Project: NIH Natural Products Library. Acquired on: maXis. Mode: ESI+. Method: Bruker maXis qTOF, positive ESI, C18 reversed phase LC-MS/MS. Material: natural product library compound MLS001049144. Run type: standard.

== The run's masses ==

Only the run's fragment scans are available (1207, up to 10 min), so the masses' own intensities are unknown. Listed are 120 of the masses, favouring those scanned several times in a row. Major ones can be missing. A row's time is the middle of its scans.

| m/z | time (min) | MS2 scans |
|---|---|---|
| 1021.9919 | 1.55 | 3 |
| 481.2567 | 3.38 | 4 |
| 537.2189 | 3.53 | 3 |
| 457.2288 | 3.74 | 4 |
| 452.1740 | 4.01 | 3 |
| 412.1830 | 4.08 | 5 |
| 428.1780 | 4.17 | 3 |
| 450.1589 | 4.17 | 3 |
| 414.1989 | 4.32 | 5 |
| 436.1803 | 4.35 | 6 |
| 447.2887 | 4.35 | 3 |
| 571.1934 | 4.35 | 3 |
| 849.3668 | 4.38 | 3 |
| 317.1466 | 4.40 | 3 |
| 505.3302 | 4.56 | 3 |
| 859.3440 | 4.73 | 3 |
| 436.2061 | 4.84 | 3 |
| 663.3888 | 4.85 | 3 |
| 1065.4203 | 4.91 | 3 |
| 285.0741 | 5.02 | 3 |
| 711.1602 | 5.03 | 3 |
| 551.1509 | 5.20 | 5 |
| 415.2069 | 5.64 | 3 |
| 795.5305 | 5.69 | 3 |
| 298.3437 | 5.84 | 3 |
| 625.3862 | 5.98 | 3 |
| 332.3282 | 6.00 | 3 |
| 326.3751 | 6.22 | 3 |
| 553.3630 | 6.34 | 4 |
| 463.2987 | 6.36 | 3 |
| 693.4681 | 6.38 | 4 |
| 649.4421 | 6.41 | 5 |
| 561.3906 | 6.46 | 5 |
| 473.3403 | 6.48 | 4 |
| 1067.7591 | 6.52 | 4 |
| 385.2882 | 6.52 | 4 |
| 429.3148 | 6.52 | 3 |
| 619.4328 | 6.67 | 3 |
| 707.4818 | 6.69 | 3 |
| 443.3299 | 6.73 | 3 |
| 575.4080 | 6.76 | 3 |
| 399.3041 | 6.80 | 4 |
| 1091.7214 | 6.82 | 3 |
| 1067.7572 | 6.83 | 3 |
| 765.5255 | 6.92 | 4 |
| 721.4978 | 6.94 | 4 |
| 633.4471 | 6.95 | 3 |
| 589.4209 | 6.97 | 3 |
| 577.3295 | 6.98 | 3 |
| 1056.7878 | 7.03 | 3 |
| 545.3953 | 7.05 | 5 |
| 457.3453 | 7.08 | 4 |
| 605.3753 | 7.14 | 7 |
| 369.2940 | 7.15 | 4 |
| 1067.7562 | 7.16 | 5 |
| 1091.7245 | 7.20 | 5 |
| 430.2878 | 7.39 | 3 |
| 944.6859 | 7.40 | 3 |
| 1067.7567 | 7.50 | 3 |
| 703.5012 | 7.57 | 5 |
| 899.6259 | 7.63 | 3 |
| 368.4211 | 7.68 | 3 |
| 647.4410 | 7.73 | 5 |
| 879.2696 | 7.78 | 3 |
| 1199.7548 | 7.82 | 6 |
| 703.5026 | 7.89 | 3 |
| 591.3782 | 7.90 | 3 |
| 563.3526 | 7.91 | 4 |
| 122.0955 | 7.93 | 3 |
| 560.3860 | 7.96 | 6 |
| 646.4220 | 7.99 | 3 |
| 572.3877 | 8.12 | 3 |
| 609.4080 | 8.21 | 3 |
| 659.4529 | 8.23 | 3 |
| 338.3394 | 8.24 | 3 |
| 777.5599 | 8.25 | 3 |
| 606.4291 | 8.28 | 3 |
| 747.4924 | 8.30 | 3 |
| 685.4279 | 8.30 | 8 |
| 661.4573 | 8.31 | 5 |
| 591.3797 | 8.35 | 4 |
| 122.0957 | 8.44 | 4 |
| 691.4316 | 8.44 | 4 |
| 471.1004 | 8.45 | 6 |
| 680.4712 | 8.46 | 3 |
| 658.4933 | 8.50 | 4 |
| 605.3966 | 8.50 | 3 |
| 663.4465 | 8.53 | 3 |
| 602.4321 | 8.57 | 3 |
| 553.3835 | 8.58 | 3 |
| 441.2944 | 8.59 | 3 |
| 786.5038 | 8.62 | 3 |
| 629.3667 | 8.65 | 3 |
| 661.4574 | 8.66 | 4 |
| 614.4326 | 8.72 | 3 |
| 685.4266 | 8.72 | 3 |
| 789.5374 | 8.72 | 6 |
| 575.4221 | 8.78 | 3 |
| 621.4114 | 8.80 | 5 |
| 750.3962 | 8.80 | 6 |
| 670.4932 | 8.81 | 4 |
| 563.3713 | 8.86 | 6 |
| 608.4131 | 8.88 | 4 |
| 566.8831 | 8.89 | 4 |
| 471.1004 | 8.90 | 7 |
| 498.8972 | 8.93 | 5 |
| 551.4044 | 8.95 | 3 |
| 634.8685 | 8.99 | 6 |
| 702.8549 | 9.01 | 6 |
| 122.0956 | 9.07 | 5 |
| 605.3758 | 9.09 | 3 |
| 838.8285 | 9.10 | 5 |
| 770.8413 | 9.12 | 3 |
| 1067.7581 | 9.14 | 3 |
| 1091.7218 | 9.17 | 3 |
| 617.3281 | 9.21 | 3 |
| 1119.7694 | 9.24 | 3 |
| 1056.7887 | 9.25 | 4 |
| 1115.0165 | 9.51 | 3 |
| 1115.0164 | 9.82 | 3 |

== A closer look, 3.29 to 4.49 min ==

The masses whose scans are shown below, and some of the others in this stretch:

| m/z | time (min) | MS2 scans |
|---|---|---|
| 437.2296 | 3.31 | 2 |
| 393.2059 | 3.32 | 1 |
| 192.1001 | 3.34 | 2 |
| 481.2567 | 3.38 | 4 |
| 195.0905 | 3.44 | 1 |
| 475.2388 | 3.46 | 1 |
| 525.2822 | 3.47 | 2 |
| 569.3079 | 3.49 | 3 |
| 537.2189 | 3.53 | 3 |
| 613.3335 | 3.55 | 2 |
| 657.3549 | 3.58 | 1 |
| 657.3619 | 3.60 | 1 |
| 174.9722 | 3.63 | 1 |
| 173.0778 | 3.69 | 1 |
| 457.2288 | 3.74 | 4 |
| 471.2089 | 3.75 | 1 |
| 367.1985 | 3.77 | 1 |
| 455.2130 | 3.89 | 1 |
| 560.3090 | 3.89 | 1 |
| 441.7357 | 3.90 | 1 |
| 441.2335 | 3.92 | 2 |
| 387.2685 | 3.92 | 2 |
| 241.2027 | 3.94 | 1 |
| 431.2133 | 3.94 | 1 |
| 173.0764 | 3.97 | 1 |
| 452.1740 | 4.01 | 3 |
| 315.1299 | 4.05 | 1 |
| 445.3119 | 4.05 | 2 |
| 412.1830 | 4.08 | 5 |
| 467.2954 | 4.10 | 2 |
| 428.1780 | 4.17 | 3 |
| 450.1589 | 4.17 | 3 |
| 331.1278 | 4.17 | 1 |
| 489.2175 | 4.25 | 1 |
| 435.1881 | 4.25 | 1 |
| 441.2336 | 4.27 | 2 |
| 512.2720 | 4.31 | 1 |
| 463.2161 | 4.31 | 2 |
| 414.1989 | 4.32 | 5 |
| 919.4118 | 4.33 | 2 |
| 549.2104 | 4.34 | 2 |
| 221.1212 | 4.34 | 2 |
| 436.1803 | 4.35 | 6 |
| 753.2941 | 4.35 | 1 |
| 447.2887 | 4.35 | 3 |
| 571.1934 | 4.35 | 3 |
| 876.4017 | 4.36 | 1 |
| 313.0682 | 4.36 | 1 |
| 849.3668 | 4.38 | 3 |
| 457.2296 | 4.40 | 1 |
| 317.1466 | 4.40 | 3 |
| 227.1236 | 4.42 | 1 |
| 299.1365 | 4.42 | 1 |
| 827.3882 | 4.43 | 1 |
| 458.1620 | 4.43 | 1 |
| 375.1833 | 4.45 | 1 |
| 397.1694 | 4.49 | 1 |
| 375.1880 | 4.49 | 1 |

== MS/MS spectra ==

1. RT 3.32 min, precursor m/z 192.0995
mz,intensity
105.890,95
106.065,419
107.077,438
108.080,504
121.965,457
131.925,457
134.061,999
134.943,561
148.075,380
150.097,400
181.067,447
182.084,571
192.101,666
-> Best ion formula, uncertain: C11H14NO2+. A better scan would help confirm this. Some main peaks are unassigned, so the spectrum may be mixed.

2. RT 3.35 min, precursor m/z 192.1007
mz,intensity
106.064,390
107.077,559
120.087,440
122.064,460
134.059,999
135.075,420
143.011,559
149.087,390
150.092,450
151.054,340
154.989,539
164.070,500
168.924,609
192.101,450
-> Best ion formula, uncertain: C11H14NO2+. A better scan would help confirm this. Some main peaks are unassigned, so the spectrum may be mixed.

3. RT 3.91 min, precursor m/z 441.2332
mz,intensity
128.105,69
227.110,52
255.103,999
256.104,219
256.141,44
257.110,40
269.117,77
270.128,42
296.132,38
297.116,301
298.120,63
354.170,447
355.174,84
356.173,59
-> Tentatively Cc1oc2c(C)c3oc(=O)c(CCC(=O)NCCCN4CCOCC4)c(C)c3cc2c1C or a related isomer (C25H32N2O5, [M+H]+). Confidence 0.61.
Peak formulas, by exact mass: 255.103: C16H15O3+; 269.117: C17H17O3+; 297.116: C18H17O4+; 354.170: C21H24NO4+
Candidates for C25H32N2O5 [M+H]+, with the chance of each: 0.34 Cc1oc2c(C)c3oc(=O)c(CCC(=O)NCCCN4CCOCC4)c(C)c3cc2c1C; 0.66 other

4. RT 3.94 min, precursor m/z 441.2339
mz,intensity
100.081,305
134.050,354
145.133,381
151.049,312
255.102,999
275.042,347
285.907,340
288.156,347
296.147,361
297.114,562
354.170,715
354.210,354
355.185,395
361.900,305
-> Tentatively Cc1oc2c(C)c3oc(=O)c(CCC(=O)NCCCN4CCOCC4)c(C)c3cc2c1C or a related isomer (C25H32N2O5, [M+H]+). Confidence 0.58. Class: Coumarins and derivatives. A better scan would help confirm this.
Peak formulas, by exact mass: 145.133: C7H17N2O+; 151.049: C7H7N2O2+; 255.102: C16H15O3+; 297.114: C18H17O4+; 354.170: C21H24NO4+; 355.185: C24H23N2O+
Candidates for C25H32N2O5 [M+H]+, with the chance of each: 0.31 Cc1oc2c(C)c3oc(=O)c(CCC(=O)NCCCN4CCOCC4)c(C)c3cc2c1C; 0.69 other

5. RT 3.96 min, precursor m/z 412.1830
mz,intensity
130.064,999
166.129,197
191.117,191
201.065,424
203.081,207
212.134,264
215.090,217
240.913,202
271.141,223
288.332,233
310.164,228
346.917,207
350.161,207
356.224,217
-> Best ion formula, uncertain: C22H26N3O5+. A better scan would help confirm this. Confidence 0.73.
Peak formulas, by exact mass: 191.117: C11H15N2O+; 201.065: C11H9N2O2+; 203.081: C11H11N2O2+

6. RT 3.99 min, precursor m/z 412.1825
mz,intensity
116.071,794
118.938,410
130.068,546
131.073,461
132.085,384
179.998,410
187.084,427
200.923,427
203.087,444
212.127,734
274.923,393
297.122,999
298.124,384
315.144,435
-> Best ion formula, uncertain: C22H26N3O5+. A better scan would help confirm this. Confidence 0.72.
Peak formulas, by exact mass: 116.071: C5H10NO2+; 203.087: C16H11+; 297.122: C17H17N2O3+

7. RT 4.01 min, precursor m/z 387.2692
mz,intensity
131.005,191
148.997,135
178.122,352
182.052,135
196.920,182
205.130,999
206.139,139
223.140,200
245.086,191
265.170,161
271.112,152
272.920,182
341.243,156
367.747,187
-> Best ion formula, uncertain: C20H36N4NaO2+. A better scan would help confirm this. Confidence 0.90.
Peak formulas, by exact mass: 205.130: C10H18N2NaO+; 223.140: C10H20N2NaO2+

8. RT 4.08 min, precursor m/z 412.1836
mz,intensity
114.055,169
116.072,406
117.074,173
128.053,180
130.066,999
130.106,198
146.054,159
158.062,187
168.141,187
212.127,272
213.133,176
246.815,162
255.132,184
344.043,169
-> Best ion formula, uncertain: C22H26N3O5+. A better scan would help confirm this. Confidence 0.80.
Peak formulas, by exact mass: 114.055: C5H8NO2+; 116.072: C5H10NO2+; 130.066: C9H8N+; 158.062: C10H8NO+; 212.127: C11H18NO3+; 255.132: C12H19N2O4+

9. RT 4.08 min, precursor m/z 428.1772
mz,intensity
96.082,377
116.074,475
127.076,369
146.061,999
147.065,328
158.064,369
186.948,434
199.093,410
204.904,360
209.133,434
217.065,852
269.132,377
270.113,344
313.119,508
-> Best ion formula, uncertain: C22H26N3O6+. A better scan would help confirm this. Confidence 0.54.
Peak formulas, by exact mass: 96.082: C6H10N+; 127.076: C7H11O2+; 146.061: C9H8NO+; 199.093: C5H15N2O6+; 209.133: C16H17+; 217.065: C16H9O+; 269.132: C21H17+; 270.113: C16H16NO3+; 313.119: C17H17N2O4+

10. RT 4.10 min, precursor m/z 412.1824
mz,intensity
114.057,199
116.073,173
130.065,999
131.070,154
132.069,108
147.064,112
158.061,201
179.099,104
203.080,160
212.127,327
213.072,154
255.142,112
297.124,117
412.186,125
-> Best ion formula, uncertain: C22H26N3O5+. A better scan would help confirm this. Confidence 0.80.
Peak formulas, by exact mass: 114.057: C5H8NO2+; 130.065: C9H8N+; 147.064: C6H11O4+; 158.061: C10H8NO+; 203.080: C11H11N2O2+; 213.072: C17H9+; 297.124: C17H17N2O3+; 412.186: C22H26N3O5+ (precursor)

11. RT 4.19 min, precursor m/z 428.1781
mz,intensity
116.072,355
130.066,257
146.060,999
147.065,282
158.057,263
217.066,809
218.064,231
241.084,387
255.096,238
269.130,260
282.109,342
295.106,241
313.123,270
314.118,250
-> Best ion formula, uncertain: C22H26N3O6+. A better scan would help confirm this. Confidence 0.58.
Peak formulas, by exact mass: 116.072: C5H10NO2+; 130.066: C9H8N+; 146.060: C9H8NO+; 158.057: C5H8N3O3+; 217.066: C16H9O+; 255.096: C11H15N2O5+; 282.109: C12H16N3O5+; 314.118: C21H16NO2+

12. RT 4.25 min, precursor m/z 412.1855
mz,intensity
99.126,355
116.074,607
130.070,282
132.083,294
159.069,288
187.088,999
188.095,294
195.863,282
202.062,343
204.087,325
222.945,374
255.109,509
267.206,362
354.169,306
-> Best ion formula, uncertain: C22H26N3O5+. A better scan would help confirm this. Confidence 0.71.
Peak formulas, by exact mass: 132.083: C9H10N+; 187.088: C11H11N2O+; 202.062: C10H8N3O2+; 204.087: C8H14NO5+; 354.169: C21H24NO4+

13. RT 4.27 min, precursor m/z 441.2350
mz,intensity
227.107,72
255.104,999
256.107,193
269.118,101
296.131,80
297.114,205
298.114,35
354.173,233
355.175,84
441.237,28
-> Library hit: Cc1oc2c(C)c3oc(=O)c(CCC(=O)NCCCN4CCOCC4)c(C)c3cc2c1C; C25H32N2O5; [M+H]+.
Peak formulas, by exact mass: 227.107: C15H15O2+; 255.104: C16H15O3+; 269.118: C17H17O3+; 296.131: C18H18NO3+; 297.114: C18H17O4+; 354.173: C21H24NO4+; 441.237: C25H33N2O5+ (precursor)

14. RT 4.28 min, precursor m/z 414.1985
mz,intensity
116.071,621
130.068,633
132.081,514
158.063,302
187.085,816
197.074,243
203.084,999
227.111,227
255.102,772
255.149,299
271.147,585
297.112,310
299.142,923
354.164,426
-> Tentatively O=C(O)C1CCCN1C(=O)CCCCCN1C(=O)C2Cc3ccccc3CN2C1=O or a related isomer (C22H27N3O5, [M+H]+). Confidence 0.60. Class: Carboxylic acids and derivatives.
Peak formulas, by exact mass: 116.071: C5H10NO2+; 132.081: C9H10N+; 197.074: C12H9N2O+; 255.102: C16H15O3+; 255.149: C16H19N2O+; 297.112: C18H17O4+; 299.142: C17H19N2O3+
Candidates for C22H27N3O5 [M+H]+, with the chance of each: 0.42 O=C(O)C1CCCN1C(=O)CCCCCN1C(=O)C2Cc3ccccc3CN2C1=O; 0.16 O=C(O)C1CCCN1C(=O)CCCCCn1c(O)c2n(c1=O)Cc1ccccc1C2; 0.42 other

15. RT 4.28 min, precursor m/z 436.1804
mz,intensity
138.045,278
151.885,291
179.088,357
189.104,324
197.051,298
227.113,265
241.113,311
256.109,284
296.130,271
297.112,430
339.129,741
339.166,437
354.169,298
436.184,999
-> Elutes with scan 14, and together they fit one molecule, C22H27N3O5, as [M+H]+ there and [M+Na]+ here. [M+Na]+ of C22H27N3O5, probably O=C(O)C1CCCN1C(=O)CCCCCN1C(=O)C2Cc3ccccc3CN2C1=O. Confidence 0.90. Class: Carboxylic acids and derivatives. Another ion of the same compound would help confirm this.
Peak formulas, by exact mass: 189.104: C11H13N2O+; 339.129: C17H20N2NaO4+; 339.166: C18H24N2NaO3+; 436.184: C22H27N3NaO5+ (precursor)

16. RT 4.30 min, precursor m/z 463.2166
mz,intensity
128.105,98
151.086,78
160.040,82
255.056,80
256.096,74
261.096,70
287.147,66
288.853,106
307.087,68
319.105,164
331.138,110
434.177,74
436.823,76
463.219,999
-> Comes out with scan 13, and the two masses fit one molecule, C25H32N2O5, as [M+H]+ there and [M+Na]+ here. Tentatively Cc1oc2c(C)c3oc(=O)c(CCC(=O)NCCCN4CCOCC4)c(C)c3cc2c1C or a related isomer (C25H32N2O5, [M+Na]+). Another ion of the same compound would help confirm this. Confidence 0.56.
Peak formulas, by exact mass: 160.040: C9H6NO2+; 287.147: C21H19O+; 319.105: C17H16N2NaO3+; 463.219: C25H32N2NaO5+ (precursor)

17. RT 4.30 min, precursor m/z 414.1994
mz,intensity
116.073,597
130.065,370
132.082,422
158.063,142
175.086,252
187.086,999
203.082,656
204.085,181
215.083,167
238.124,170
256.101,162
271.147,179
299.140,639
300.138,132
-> Appears at about the same time as scan 15, and together they fit one molecule, C22H27N3O5, as [M+Na]+ there and [M+H]+ here. C22H27N3O5, [M+H]+: O=C(O)C1CCCN1C(=O)CCCCCN1C(=O)C2Cc3ccccc3CN2C1=O or an isomer (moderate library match). Could also be O=C(O)C1CCCN1C(=O)CCCCCn1c(O)c2n(c1=O)Cc1ccccc1C2.
Peak formulas, by exact mass: 116.073: C5H10NO2+; 130.065: C9H8N+; 132.082: C9H10N+; 175.086: C10H11N2O+; 187.086: C11H11N2O+; 203.082: C11H11N2O2+; 215.083: C12H11N2O2+; 238.124: C16H16NO+; 299.140: C17H19N2O3+

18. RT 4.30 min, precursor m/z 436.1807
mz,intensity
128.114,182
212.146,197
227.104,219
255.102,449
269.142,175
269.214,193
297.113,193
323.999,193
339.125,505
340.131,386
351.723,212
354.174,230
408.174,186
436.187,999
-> Elutes with scan 14, and together they fit one molecule, C22H27N3O5, as [M+H]+ there and [M+Na]+ here. O=C(O)C1CCCN1C(=O)CCCCCN1C(=O)C2Cc3ccccc3CN2C1=O; C22H27N3O5, [M+Na]+. No standard was run. Confidence 0.91. Class: Carboxylic acids and derivatives. Another ion of the same compound would help confirm this.
Peak formulas, by exact mass: 212.146: C15H18N+; 354.174: C21H24NO4+; 436.187: C22H27N3NaO5+ (precursor)

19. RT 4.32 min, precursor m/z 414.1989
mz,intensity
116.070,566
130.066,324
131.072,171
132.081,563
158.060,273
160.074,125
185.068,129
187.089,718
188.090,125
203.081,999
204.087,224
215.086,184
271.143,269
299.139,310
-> Appears at about the same time as scan 15, and together they fit one molecule, C22H27N3O5, as [M+Na]+ there and [M+H]+ here. Tentatively O=C(O)C1CCCN1C(=O)CCCCCN1C(=O)C2Cc3ccccc3CN2C1=O (C22H27N3O5, [M+H]+). Confidence 0.62.
Peak formulas, by exact mass: 116.070: C5H10NO2+; 130.066: C9H8N+; 131.072: C6H11O3+; 132.081: C9H10N+; 158.060: C10H8NO+; 187.089: C11H11N2O+; 203.081: C11H11N2O2+; 215.086: C17H11+; 271.143: C16H19N2O2+; 299.139: C17H19N2O3+
Candidates for C22H27N3O5 [M+H]+, with the chance of each: 0.62 O=C(O)C1CCCN1C(=O)CCCCCN1C(=O)C2Cc3ccccc3CN2C1=O; 0.38 other

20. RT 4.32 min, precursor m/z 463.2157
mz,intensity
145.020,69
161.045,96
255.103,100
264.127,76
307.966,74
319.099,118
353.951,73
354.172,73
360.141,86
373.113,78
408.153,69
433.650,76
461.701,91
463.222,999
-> Comes out with scan 13, and the two masses fit one molecule, C25H32N2O5, as [M+H]+ there and [M+Na]+ here. So this ion is probably C25H32N2NaO5+.

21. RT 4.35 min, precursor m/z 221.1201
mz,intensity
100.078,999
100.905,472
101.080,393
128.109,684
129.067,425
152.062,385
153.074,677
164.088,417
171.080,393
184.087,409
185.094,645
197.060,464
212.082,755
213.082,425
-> Small ions: 128.109 C7H14NO+, 100.078 C5H10NO+.

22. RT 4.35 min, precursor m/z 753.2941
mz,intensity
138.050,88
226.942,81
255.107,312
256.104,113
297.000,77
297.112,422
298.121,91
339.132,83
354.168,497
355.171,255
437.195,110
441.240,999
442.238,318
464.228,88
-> Ranked ion formulas (unconfirmed): C38H49N4O8S2+, score 0.10.

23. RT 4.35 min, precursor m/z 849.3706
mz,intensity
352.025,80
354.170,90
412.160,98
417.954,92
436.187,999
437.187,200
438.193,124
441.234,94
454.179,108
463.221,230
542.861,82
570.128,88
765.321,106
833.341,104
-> Elutes with scan 15, and the two masses fit one molecule, C22H27N3O5, as [M+Na]+ there and [2M+Na]+ here. Tentatively O=C(O)C1CCCN1C(=O)CCCCCN1C(=O)C2Cc3ccccc3CN2C1=O (C22H27N3O5, [2M+Na]+). Another ion of the same compound would help confirm this. Confidence 0.53.
Peak formulas, by exact mass: 833.341: C43H50N6NaO10+

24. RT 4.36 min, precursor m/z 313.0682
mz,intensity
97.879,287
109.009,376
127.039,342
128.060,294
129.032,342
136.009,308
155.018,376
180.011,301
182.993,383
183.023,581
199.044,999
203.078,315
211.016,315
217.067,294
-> Best ion formula, uncertain: C15H14NaO6+. Another ion of the same compound would help confirm this. Some main peaks are unassigned, so the spectrum may be mixed.

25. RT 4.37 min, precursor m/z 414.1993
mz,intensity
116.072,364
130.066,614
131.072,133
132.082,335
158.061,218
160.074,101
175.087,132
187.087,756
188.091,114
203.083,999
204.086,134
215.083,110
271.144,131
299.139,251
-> Elutes with scan 15, and the two masses fit one molecule, C22H27N3O5, as [M+Na]+ there and [M+H]+ here. So this ion is probably C22H28N3O5+.
Peak formulas, by exact mass: 116.072: C5H10NO2+; 130.066: C9H8N+; 132.082: C9H10N+; 158.061: C10H8NO+; 175.087: C10H11N2O+; 187.087: C11H11N2O+; 203.083: C11H11N2O2+; 215.083: C12H11N2O2+; 271.144: C16H19N2O2+; 299.139: C17H19N2O3+

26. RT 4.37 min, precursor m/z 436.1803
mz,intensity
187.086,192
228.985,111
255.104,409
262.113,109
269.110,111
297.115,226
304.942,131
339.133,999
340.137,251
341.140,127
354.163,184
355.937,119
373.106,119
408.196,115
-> Comes out with scan 14, and together they fit one molecule, C22H27N3O5, as [M+H]+ there and [M+Na]+ here. Tentatively O=C(O)C1CCCN1C(=O)CCCCCN1C(=O)C2Cc3ccccc3CN2C1=O (C22H27N3O5, [M+Na]+). Confidence 0.58. Class: Carboxylic acids and derivatives. Another ion of the same compound would help confirm this.

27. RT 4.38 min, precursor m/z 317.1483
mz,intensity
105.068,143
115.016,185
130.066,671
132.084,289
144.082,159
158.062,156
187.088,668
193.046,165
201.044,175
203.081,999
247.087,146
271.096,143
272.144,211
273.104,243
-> Best ion formula, uncertain: C17H21N2O4+. Confidence 0.57.
Peak formulas, by exact mass: 105.068: C3H9N2O2+; 115.016: C3H3N2O3+; 130.066: C9H8N+; 144.082: C10H10N+; 158.062: C10H8NO+; 187.088: C11H11N2O+; 203.081: C11H11N2O2+; 247.087: C16H11N2O+; 271.096: C16H15O4+
Candidates for C17H20N2O4 [M+H]+, with the chance of each: 0.38 O=C(O)CCCCCN1C(=O)C2Cc3ccccc3CN2C1=O; 0.62 other

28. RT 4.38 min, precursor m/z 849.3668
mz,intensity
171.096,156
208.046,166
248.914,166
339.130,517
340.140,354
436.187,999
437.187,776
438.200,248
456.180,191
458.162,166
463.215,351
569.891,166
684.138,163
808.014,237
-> Comes out with scan 15, and together they fit one molecule, C22H27N3O5, as [M+Na]+ there and [2M+Na]+ here. Tentatively O=C(O)C1CCCN1C(=O)CCCCCN1C(=O)C2Cc3ccccc3CN2C1=O (C22H27N3O5, [2M+Na]+). Another ion of the same compound would help confirm this. Confidence 0.53.

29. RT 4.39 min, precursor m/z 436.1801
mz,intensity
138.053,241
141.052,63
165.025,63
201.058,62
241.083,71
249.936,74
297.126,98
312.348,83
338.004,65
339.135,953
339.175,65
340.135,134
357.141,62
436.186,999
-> Elutes with scan 14, and the two masses fit one molecule, C22H27N3O5, as [M+H]+ there and [M+Na]+ here. Tentatively O=C(O)C1CCCN1C(=O)CCCCCN1C(=O)C2Cc3ccccc3CN2C1=O (C22H27N3O5, [M+Na]+). Confidence 0.55. Class: Carboxylic acids and derivatives. Another ion of the same compound would help confirm this.
Peak formulas, by exact mass: 339.175: C20H23N2O3+; 436.186: C22H27N3NaO5+ (precursor)

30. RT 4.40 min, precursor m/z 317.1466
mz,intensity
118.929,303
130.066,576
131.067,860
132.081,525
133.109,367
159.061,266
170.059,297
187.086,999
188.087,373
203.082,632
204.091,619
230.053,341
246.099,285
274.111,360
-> Tentatively O=C(O)CCCCCN1C(=O)C2Cc3ccccc3CN2C1=O (C17H20N2O4, [M+H]+). A better scan would help confirm this. Confidence 0.64.
Peak formulas, by exact mass: 130.066: C9H8N+; 132.081: C9H10N+; 170.059: C11H8NO+; 187.086: C11H11N2O+; 203.082: C11H11N2O2+
Candidates for C17H20N2O4 [M+H]+, with the chance of each: 0.64 O=C(O)CCCCCN1C(=O)C2Cc3ccccc3CN2C1=O; 0.36 other

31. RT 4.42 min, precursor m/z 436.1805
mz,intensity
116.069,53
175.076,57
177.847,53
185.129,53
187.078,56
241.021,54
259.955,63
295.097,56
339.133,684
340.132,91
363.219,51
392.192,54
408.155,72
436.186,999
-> Elutes with scan 14, and the two masses fit one molecule, C22H27N3O5, as [M+H]+ there and [M+Na]+ here. The ion is then C22H27N3NaO5+.
Peak formulas, by exact mass: 175.076: C11H11O2+; 241.021: C10H6N2NaO4+; 392.192: C21H27N3NaO3+; 408.155: C20H23N3NaO5+; 436.186: C22H27N3NaO5+ (precursor)

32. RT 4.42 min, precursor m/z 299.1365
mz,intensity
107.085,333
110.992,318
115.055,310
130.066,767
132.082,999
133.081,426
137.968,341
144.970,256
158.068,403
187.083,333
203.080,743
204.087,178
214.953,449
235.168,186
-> Best ion formula, uncertain: C17H19N2O3+. Possibly formed in the source. Confidence 0.57.
Peak formulas, by exact mass: 107.085: C8H11+; 115.055: C9H7+; 130.066: C9H8N+; 132.082: C9H10N+; 203.080: C11H11N2O2+

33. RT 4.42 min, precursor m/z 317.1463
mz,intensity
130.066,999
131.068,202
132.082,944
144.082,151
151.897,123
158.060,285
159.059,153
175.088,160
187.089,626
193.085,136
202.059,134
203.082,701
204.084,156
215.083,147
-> Best ion formula, uncertain: C17H21N2O4+. Confidence 0.58.
Peak formulas, by exact mass: 130.066: C9H8N+; 132.082: C9H10N+; 144.082: C10H10N+; 158.060: C10H8NO+; 175.088: C10H11N2O+; 193.085: C11H13O3+; 203.082: C11H11N2O2+; 215.083: C12H11N2O2+
Candidates for C17H20N2O4 [M+H]+, with the chance of each: 0.38 O=C(O)CCCCCN1C(=O)C2Cc3ccccc3CN2C1=O; 0.62 other

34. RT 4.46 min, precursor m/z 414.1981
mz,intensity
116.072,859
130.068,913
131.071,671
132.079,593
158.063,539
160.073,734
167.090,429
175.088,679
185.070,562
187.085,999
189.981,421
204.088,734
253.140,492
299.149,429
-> Appears at about the same time as scan 15, and the two masses fit one molecule, C22H27N3O5, as [M+Na]+ there and [M+H]+ here. Tentatively O=C(O)C1CCCN1C(=O)CCCCCN1C(=O)C2Cc3ccccc3CN2C1=O or a related isomer (C22H27N3O5, [M+H]+). Confidence 0.58.
Peak formulas, by exact mass: 116.072: C5H10NO2+; 131.071: C6H11O3+; 132.079: C9H10N+; 160.073: C5H10N3O3+; 175.088: C10H11N2O+; 185.070: C11H9N2O+; 204.088: C8H14NO5+
Candidates for C22H27N3O5 [M+H]+, with the chance of each: 0.32 O=C(O)C1CCCN1C(=O)CCCCCN1C(=O)C2Cc3ccccc3CN2C1=O; 0.03 O=C(O)C1CCCN1C(=O)CCCCCn1c(O)c2n(c1=O)Cc1ccccc1C2; 0.65 other

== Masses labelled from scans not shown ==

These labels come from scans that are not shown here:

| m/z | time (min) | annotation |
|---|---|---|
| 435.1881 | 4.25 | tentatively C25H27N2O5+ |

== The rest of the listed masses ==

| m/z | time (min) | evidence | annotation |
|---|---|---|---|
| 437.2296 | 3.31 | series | probably an ethoxylated polymer, in a series 44.026 Da apart in neutral mass |
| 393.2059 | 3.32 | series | probably an ethoxylated polymer, in a series 44.026 Da apart in neutral mass |
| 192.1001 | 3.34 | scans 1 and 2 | tentatively C11H14NO2+ (the spectrum may be mixed) |
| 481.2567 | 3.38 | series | probably an ethoxylated polymer, in a series 44.026 Da apart in neutral mass |
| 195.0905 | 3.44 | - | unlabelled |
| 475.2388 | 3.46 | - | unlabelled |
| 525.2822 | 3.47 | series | probably an ethoxylated polymer, in a series 44.026 Da apart in neutral mass |
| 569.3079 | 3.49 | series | probably an ethoxylated polymer, in a series 44.026 Da apart in neutral mass |
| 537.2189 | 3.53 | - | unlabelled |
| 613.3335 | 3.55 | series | probably an ethoxylated polymer, in a series 44.026 Da apart in neutral mass |
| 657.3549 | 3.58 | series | probably an ethoxylated polymer, in a series 44.026 Da apart in neutral mass |
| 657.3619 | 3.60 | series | probably an ethoxylated polymer, in a series 44.026 Da apart in neutral mass |
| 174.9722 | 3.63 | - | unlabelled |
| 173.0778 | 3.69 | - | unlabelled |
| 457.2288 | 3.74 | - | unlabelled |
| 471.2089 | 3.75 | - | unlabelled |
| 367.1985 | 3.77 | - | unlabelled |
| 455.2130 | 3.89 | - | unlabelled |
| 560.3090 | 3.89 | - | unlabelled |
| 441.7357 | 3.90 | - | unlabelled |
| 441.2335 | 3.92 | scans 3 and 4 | tentatively Cc1oc2c(C)c3oc(=O)c(CCC(=O)NCCCN4CCOCC4)c(C)c3cc2c1C or an isomer, C25H32N2O5 [M+H]+ |
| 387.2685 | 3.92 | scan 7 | tentatively C20H36N4NaO2+ |
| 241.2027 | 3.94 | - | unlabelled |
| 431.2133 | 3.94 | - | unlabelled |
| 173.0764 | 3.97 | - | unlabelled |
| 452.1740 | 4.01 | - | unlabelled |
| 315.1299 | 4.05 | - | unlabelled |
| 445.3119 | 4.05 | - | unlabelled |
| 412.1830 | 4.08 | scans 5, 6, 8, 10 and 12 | tentatively C22H26N3O5+ |
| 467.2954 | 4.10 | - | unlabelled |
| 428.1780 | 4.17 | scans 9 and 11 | tentatively C22H26N3O6+ |
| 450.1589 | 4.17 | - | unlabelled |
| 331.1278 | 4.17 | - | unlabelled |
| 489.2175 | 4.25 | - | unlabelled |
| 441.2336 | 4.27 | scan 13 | putatively Cc1oc2c(C)c3oc(=O)c(CCC(=O)NCCCN4CCOCC4)c(C)c3cc2c1C, C25H32N2O5 [M+H]+ |
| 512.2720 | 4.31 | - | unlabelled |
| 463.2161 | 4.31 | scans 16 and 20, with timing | probably [M+Na]+ of the molecule that gives 441.2336 (C25H32N2O5) |
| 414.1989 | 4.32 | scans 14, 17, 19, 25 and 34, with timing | probably [M+H]+ of the molecule that gives 436.1803 (C22H27N3O5) |
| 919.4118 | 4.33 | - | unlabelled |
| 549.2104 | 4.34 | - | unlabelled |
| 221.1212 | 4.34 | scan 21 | unlabelled |
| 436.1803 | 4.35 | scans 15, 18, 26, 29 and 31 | likely O=C(O)C1CCCN1C(=O)CCCCCN1C(=O)C2Cc3ccccc3CN2C1=O, C22H27N3O5 [M+Na]+ |
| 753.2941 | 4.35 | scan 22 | unlabelled |
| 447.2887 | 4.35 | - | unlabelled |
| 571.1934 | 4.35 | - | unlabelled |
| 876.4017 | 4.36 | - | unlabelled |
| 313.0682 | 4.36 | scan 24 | tentatively C15H14NaO6+ (the spectrum may be mixed) |
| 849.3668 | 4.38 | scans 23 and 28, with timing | probably [2M+Na]+ of the molecule that gives 436.1803 (C22H27N3O5) |
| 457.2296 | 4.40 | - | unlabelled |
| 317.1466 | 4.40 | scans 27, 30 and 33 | tentatively O=C(O)CCCCCN1C(=O)C2Cc3ccccc3CN2C1=O, C17H20N2O4 [M+H]+ |
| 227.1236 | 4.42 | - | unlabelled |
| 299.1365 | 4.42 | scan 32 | tentatively C17H19N2O3+ |
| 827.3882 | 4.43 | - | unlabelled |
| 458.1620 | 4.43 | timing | probably [M+2Na-H]+ of the molecule that gives 436.1803 (C22H27N3O5) |
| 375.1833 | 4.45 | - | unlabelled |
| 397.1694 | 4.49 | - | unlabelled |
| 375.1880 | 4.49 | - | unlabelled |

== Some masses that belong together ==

- At 4.27 min, 2 masses probably come from one molecule, putatively Cc1oc2c(C)c3oc(=O)c(CCC(=O)NCCCN4CCOCC4)c(C)c3cc2c1C (C25H32N2O5): 441.2336 [M+H]+ and 463.2161 [M+Na]+.
- At 4.35 min, 4 masses probably come from one molecule, likely O=C(O)C1CCCN1C(=O)CCCCCN1C(=O)C2Cc3ccccc3CN2C1=O (C22H27N3O5): 436.1803 [M+Na]+, 414.1989 [M+H]+, 458.1620 [M+2Na-H]+ and 849.3668 [2M+Na]+.